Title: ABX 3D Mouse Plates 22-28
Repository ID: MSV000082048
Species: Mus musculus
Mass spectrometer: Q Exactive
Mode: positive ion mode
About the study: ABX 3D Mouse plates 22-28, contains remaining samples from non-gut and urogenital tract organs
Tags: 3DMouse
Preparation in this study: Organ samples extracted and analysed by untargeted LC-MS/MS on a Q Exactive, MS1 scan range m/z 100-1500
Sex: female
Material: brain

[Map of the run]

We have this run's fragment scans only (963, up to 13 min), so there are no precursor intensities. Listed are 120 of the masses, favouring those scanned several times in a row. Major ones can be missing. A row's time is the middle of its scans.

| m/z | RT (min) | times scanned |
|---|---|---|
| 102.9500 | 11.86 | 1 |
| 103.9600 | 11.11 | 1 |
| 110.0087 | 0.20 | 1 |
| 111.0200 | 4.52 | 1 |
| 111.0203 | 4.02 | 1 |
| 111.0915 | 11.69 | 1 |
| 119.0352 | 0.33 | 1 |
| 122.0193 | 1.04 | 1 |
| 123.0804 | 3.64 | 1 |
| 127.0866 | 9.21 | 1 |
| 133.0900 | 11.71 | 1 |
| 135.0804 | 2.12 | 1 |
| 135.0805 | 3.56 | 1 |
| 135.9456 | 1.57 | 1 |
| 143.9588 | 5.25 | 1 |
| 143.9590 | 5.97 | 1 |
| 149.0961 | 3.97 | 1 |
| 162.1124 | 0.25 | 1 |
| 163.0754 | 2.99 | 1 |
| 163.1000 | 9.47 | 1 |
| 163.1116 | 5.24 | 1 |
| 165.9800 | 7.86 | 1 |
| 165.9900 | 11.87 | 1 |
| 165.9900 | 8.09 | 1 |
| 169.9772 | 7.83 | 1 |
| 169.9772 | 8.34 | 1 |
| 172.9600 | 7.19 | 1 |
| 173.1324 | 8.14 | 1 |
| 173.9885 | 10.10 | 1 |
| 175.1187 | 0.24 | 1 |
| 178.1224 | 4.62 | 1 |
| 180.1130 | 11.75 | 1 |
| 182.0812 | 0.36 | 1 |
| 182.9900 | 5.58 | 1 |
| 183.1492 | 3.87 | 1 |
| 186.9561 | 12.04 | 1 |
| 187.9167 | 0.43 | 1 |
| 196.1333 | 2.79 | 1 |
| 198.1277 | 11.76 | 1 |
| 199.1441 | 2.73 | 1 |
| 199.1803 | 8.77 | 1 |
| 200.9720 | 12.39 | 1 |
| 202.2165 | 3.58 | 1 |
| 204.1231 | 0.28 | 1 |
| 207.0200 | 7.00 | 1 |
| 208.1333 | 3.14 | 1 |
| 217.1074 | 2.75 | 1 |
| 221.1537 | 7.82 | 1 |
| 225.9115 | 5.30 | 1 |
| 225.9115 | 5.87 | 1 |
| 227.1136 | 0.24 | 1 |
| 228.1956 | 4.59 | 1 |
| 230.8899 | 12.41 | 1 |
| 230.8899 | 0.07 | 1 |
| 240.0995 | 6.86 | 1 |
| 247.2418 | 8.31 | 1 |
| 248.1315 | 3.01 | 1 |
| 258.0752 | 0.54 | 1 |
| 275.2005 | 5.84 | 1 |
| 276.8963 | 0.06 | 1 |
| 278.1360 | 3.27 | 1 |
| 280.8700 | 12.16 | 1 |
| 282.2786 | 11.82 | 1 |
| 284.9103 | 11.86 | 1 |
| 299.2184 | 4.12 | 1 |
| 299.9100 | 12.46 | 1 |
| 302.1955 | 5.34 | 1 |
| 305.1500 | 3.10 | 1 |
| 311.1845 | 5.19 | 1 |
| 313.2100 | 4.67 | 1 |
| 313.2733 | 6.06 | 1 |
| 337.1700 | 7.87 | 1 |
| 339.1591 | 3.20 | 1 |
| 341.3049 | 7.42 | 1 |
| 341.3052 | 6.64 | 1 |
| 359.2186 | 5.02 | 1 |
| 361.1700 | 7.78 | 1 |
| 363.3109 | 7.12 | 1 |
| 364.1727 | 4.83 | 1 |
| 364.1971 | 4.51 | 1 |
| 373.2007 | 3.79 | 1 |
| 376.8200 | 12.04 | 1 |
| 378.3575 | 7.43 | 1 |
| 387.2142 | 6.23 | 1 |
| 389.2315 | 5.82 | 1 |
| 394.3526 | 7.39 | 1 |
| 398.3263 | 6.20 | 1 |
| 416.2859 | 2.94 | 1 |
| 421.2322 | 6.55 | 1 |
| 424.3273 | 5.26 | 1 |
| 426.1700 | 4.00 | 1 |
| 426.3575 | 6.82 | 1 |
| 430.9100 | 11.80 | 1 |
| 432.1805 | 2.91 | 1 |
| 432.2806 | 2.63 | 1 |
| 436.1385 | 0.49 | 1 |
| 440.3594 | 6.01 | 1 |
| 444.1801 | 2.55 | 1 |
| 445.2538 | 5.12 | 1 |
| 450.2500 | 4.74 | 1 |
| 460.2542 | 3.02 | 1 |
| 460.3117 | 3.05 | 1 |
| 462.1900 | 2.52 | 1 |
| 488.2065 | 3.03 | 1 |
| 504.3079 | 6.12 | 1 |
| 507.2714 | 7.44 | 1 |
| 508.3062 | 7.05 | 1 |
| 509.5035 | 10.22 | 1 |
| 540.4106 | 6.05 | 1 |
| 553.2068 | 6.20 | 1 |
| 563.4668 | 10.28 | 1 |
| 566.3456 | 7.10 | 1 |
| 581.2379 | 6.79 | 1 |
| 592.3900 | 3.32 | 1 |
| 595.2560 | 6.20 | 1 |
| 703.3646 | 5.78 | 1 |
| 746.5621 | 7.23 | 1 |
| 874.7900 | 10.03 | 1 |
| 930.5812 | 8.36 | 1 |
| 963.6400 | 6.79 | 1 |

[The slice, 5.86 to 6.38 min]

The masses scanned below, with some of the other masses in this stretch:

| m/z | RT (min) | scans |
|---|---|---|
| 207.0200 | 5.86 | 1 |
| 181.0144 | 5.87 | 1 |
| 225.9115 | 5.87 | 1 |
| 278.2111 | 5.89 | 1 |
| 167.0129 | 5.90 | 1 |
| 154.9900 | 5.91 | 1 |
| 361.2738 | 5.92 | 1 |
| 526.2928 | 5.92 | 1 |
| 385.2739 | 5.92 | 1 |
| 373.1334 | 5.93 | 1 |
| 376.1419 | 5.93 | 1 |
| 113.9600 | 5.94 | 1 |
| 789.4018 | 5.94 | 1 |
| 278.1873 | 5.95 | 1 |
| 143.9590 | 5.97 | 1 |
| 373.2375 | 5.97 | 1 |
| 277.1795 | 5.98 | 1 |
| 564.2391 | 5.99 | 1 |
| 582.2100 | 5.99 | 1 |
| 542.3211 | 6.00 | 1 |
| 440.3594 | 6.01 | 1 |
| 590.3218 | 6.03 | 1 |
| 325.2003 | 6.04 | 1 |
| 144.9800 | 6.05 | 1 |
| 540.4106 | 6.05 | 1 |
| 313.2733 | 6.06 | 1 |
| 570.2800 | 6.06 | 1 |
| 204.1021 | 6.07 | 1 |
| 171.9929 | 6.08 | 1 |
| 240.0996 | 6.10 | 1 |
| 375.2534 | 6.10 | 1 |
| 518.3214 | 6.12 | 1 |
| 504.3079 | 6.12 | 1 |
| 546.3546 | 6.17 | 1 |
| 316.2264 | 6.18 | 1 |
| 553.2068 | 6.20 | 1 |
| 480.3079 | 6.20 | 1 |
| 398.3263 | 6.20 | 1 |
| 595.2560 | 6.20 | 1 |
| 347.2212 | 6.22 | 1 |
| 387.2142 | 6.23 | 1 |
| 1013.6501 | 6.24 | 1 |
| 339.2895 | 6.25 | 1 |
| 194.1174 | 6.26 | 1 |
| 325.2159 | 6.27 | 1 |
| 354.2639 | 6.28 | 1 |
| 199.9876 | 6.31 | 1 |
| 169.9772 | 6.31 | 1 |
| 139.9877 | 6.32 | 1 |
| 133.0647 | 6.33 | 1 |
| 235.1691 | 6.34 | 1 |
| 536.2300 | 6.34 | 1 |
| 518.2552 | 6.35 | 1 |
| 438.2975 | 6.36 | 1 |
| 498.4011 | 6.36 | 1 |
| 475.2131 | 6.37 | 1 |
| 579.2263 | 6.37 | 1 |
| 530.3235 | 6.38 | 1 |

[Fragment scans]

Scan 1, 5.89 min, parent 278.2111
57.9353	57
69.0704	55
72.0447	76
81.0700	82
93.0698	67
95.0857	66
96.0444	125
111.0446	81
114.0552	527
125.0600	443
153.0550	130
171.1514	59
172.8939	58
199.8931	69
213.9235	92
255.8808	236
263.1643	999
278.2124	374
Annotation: Ion formula probably C17H28NO2+. This ion alone may not settle the call.

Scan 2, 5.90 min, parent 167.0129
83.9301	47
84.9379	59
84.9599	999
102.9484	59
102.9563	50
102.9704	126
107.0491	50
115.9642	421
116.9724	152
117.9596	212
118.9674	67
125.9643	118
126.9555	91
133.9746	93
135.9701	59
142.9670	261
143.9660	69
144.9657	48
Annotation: Likely inorganic or metal-containing ion. Estimated probability 0.80.

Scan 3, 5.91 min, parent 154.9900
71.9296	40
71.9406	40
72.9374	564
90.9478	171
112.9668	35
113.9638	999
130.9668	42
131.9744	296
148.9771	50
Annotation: Likely inorganic or metal-containing ion. Estimated probability 0.80.

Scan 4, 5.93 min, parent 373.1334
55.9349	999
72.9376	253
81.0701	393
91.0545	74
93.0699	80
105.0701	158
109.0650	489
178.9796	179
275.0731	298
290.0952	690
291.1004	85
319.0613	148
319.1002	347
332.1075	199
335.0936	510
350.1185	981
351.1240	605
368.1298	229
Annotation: Probably not a sample metabolite as such: iron adduct ion, FeC16H30N2O2Cl+. Estimated probability 0.62.

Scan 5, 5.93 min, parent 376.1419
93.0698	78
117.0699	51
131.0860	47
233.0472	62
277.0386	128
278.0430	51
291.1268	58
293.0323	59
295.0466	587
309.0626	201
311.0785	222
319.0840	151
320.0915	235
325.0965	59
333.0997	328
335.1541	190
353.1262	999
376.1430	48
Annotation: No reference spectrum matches. No confident formula. Small ions: 117.0699 C9H9+, 93.0698 C7H9+.

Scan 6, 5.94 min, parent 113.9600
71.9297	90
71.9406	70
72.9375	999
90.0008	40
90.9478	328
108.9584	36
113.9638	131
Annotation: Likely inorganic or metal-containing ion. Estimated probability 0.80.

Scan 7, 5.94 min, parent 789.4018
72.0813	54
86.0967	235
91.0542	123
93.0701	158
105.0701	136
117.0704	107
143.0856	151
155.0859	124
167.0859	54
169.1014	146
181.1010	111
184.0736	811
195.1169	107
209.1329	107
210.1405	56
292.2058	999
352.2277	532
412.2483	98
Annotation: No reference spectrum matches. No confident formula. Small ions: 169.1014 C13H13+, 143.0856 C11H11+, 105.0701 C8H9+, 93.0701 C7H9+, 86.0967 C5H12N+.

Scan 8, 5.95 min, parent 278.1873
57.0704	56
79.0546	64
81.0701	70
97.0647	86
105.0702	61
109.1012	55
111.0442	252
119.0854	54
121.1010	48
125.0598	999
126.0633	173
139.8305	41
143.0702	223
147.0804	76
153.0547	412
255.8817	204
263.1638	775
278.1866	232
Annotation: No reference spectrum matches. No confident formula. Small ions: 125.0598 C7H9O2+, 111.0442 C6H7O2+, 97.0647 C6H9O+, 81.0701 C6H9+, 79.0546 C6H7+.

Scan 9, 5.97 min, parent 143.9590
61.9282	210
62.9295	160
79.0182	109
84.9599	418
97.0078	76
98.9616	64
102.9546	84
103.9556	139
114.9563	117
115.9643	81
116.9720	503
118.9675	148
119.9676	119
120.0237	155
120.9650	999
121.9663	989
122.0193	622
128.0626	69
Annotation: Likely inorganic or metal-containing ion. Estimated probability 0.80.

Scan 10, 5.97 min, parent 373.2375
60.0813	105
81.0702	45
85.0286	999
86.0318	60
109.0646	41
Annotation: Ion formula probably C23H33O4+. A better scan would help confirm this. Estimated probability 0.90.

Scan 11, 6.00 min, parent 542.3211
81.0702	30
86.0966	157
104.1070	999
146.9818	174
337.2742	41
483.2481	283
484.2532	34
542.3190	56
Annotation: Ion C26H50NNaO7P+, likely [M+Na]+ of C26H50NO7P; structure open. Estimated probability 0.97. Class: Glycerophospholipids.

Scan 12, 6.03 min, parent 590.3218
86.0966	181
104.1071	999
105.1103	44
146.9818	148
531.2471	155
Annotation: A weak lead: LPC 22:6, C30H50NO7P, [M+Na]+. Estimated probability 0.69.

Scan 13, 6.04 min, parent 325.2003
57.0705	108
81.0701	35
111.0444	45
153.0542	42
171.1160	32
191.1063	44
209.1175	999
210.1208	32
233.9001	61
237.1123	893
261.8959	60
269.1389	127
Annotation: Ion C18H29O5+, likely [M+H]+ of C18H28O5; structure open. Estimated probability 0.82.

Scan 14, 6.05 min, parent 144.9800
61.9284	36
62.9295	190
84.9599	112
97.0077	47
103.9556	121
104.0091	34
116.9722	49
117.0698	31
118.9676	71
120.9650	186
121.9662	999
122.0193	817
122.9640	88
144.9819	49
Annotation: Likely inorganic or metal-containing ion. Estimated probability 0.80.

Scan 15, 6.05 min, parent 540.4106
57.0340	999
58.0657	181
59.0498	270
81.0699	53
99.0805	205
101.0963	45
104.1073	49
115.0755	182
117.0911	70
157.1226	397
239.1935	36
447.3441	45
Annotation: Assigned ions: 157.1226 C9H17O2+, 99.0805 C6H11O+, 59.0498 C3H7O+, 57.0340 C3H5O+. Ion C27H58NO9+, likely [M+NH4]+ of C27H54O9; structure open. Estimated probability 0.88. Class: Organooxygen compounds.
Possible structures for C27H54O9 [M+NH4]+ (probability):
- 19% C=CCOCC(C)OCC(C)OCC(C)OCC(C)OCC(C)OCC(C)OCC(C)OCC(C)O (in silico)
- 3% C=CCOC(C)COC(C)COC(C)COC(C)COC(C)COC(C)COC(C)COC(C)CO (in silico)
- 78% something else

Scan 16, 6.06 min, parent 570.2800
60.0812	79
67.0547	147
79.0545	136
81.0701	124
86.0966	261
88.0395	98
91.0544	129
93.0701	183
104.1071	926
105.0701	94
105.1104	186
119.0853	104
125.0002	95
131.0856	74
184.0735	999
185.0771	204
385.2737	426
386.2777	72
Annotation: A weak lead: LPS 22:6, C28H44NO9P, [M+H]+. A better scan would help confirm this. Estimated probability 0.62.

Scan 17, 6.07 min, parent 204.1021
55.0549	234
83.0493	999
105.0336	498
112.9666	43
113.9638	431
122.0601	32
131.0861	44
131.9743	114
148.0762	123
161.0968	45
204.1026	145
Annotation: Peaks explained: 148.0762 C9H10NO+, 105.0336 C7H5O+, 83.0493 C5H7O+, 55.0549 C4H7+. Tentatively N-[(E)-2-methylbut-2-enoyl]benzamide, CC=C(C)C(=O)NC(=O)c1ccccc1 (C12H13NO2, [M+H]+). Estimated probability 0.68. Class: Benzene and substituted derivatives.
Possible structures (probability):
- 68% N-[(E)-2-methylbut-2-enoyl]benzamide, CC=C(C)C(=O)NC(=O)c1ccccc1 as [M+H]+
- 7% 3-benzamido-2-methylbutanoic acid, CC(NC(=O)c1ccccc1)C(C)C(=O)O as [M+H-H2O]+
- 7% N-(3-methylbut-2-enoyl)benzamide, CC(C)=CC(=O)NC(=O)c1ccccc1 as [M+H]+
- 18% something else

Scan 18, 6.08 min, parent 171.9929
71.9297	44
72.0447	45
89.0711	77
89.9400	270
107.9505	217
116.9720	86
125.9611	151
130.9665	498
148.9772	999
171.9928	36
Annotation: Likely inorganic or metal-containing ion. Estimated probability 0.80.

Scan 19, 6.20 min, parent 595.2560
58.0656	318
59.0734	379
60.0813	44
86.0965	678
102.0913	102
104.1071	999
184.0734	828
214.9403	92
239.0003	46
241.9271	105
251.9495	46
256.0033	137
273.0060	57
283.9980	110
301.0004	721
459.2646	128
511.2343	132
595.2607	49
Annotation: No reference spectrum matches. No confident formula. Small ions: 104.1071 C5H14NO+, 102.0913 C5H12NO+, 86.0965 C5H12N+, 58.0656 C3H8N+. Possible markers: 104.1071 (choline).

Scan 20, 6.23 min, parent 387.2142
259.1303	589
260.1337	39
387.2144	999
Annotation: Ion C21H32NaO5+, likely [M+Na]+ of C21H32O5; structure open. Estimated probability 0.95.

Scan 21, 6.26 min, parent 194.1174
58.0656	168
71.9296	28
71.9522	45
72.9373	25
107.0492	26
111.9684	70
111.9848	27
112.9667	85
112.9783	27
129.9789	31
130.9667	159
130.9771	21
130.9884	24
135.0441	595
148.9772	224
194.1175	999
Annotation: Tentatively (4-carboxyphenyl)methyl-trimethylazanium, C[N+](C)(C)Cc1ccc(C(=O)O)cc1 (C11H16NO2, [M]+). Estimated probability 0.53.
Possible structures for C11H16NO2 [M]+ (probability):
- 53% (4-carboxyphenyl)methyl-trimethylazanium, C[N+](C)(C)Cc1ccc(C(=O)O)cc1
- 47% something else

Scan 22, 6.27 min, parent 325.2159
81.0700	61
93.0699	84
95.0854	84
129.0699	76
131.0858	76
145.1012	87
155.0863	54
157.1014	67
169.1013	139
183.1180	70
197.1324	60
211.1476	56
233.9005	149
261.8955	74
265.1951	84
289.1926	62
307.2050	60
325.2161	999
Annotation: The ion is C22H29O2+. Estimated probability 1.00.

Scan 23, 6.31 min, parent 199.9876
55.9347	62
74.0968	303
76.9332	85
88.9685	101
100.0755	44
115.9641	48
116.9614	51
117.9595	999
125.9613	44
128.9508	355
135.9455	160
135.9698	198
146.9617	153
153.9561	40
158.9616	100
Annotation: Likely inorganic or metal-containing ion. Estimated probability 0.80.

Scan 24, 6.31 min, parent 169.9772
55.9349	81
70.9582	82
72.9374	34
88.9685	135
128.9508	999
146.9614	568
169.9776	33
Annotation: Likely inorganic or metal-containing ion. Estimated probability 0.80.

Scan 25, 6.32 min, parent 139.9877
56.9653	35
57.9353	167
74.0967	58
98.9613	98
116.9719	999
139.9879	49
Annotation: Likely inorganic or metal-containing ion. A better scan would help confirm this. Estimated probability 0.78.

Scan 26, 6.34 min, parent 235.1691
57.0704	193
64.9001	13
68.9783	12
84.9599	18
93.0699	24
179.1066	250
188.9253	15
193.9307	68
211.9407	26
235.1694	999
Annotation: Likely 3,5-Ditert-butyl-4-hydroxybenzaldehyde, CC(C)(C)c1cc(C=O)cc(C(C)(C)C)c1O (C15H22O2, [M+H]+). Estimated probability 0.76.
Possible structures for C15H22O2 [M+H]+ (probability):
- 76% 3,5-Ditert-butyl-4-hydroxybenzaldehyde, CC(C)(C)c1cc(C=O)cc(C(C)(C)C)c1O
- 11% 3,5-Di-tert-butylsalicylaldehyde, CC(C)(C)c1cc(C=O)c(O)c(C(C)(C)C)c1
- 13% something else

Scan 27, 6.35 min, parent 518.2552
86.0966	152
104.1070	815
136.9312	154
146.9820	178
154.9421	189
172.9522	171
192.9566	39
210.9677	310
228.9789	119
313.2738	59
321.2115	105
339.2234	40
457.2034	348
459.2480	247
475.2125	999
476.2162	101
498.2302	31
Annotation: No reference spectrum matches. No confident formula. Small ions: 104.1070 C5H14NO+, 86.0966 C5H12N+. Possible markers: 104.1070 (choline), 86.0966 (leucine or isoleucine immonium).

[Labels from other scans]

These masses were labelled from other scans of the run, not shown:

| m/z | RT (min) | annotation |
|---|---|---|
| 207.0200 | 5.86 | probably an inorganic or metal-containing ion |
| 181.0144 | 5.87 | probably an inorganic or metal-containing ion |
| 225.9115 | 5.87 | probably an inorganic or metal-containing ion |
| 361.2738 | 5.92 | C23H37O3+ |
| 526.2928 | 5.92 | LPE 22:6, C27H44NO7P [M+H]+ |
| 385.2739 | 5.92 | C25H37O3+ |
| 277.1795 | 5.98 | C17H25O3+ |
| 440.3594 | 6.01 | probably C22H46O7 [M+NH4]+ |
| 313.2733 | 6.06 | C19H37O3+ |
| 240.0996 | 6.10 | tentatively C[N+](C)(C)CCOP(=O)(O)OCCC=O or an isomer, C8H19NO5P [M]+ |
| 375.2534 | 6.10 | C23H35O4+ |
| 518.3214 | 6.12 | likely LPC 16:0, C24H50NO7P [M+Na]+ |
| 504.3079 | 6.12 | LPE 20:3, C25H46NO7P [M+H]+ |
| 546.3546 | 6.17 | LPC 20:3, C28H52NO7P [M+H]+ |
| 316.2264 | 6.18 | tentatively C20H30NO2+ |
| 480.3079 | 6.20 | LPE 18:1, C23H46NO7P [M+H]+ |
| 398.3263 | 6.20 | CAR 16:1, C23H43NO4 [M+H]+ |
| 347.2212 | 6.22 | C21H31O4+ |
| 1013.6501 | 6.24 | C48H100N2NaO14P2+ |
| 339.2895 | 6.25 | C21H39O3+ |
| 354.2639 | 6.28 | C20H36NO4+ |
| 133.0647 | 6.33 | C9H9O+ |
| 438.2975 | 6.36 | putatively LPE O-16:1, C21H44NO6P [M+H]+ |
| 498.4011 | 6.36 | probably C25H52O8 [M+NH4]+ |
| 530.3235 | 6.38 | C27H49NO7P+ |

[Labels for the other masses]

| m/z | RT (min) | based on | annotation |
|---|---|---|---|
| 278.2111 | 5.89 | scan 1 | tentatively C17H28NO2+ |
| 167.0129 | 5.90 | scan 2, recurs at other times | probably an inorganic or metal-containing ion (perhaps background, or a peak's tail) |
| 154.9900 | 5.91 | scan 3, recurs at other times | probably an inorganic or metal-containing ion (perhaps background, or a peak's tail) |
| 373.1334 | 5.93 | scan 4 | probably an iron adduct ion |
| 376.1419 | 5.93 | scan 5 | unknown |
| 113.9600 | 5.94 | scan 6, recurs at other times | probably an inorganic or metal-containing ion (perhaps background, or a peak's tail) |
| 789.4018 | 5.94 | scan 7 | unknown |
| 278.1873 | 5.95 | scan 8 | unknown |
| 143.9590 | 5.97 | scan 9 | probably an inorganic or metal-containing ion |
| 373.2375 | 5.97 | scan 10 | tentatively C23H33O4+ |
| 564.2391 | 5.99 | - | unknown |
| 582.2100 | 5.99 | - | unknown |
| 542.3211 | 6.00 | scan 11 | probably C26H50NO7P [M+Na]+ |
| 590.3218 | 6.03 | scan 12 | tentatively LPC 22:6, C30H50NO7P [M+Na]+ |
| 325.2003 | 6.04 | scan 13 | probably C18H28O5 [M+H]+ |
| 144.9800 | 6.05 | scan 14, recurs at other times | probably an inorganic or metal-containing ion (perhaps background, or a peak's tail) |
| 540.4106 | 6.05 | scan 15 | probably C27H54O9 [M+NH4]+ |
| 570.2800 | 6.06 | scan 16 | tentatively LPS 22:6, C28H44NO9P [M+H]+ |
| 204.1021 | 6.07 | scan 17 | tentatively N-[(E)-2-methylbut-2-enoyl]benzamide, C12H13NO2 [M+H]+ |
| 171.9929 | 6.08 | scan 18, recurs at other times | probably an inorganic or metal-containing ion (perhaps background, or a peak's tail) |
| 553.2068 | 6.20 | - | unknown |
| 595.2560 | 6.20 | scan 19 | unknown |
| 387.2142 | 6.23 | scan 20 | probably C21H32O5 [M+Na]+ |
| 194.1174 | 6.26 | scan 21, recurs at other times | tentatively (4-carboxyphenyl)methyl-trimethylazanium, C11H16NO2 [M]+, usually a lab contaminant (perhaps background, or a peak's tail) |
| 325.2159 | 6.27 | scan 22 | C22H29O2+ |
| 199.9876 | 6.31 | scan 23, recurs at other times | probably an inorganic or metal-containing ion (perhaps background, or a peak's tail) |
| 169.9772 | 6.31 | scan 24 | probably an inorganic or metal-containing ion |
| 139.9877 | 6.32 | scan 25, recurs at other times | probably an inorganic or metal-containing ion (perhaps background, or a peak's tail) |
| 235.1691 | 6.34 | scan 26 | likely 3,5-Ditert-butyl-4-hydroxybenzaldehyde, C15H22O2 [M+H]+, usually a lab contaminant |
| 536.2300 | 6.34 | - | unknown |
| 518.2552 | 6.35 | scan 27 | unknown |
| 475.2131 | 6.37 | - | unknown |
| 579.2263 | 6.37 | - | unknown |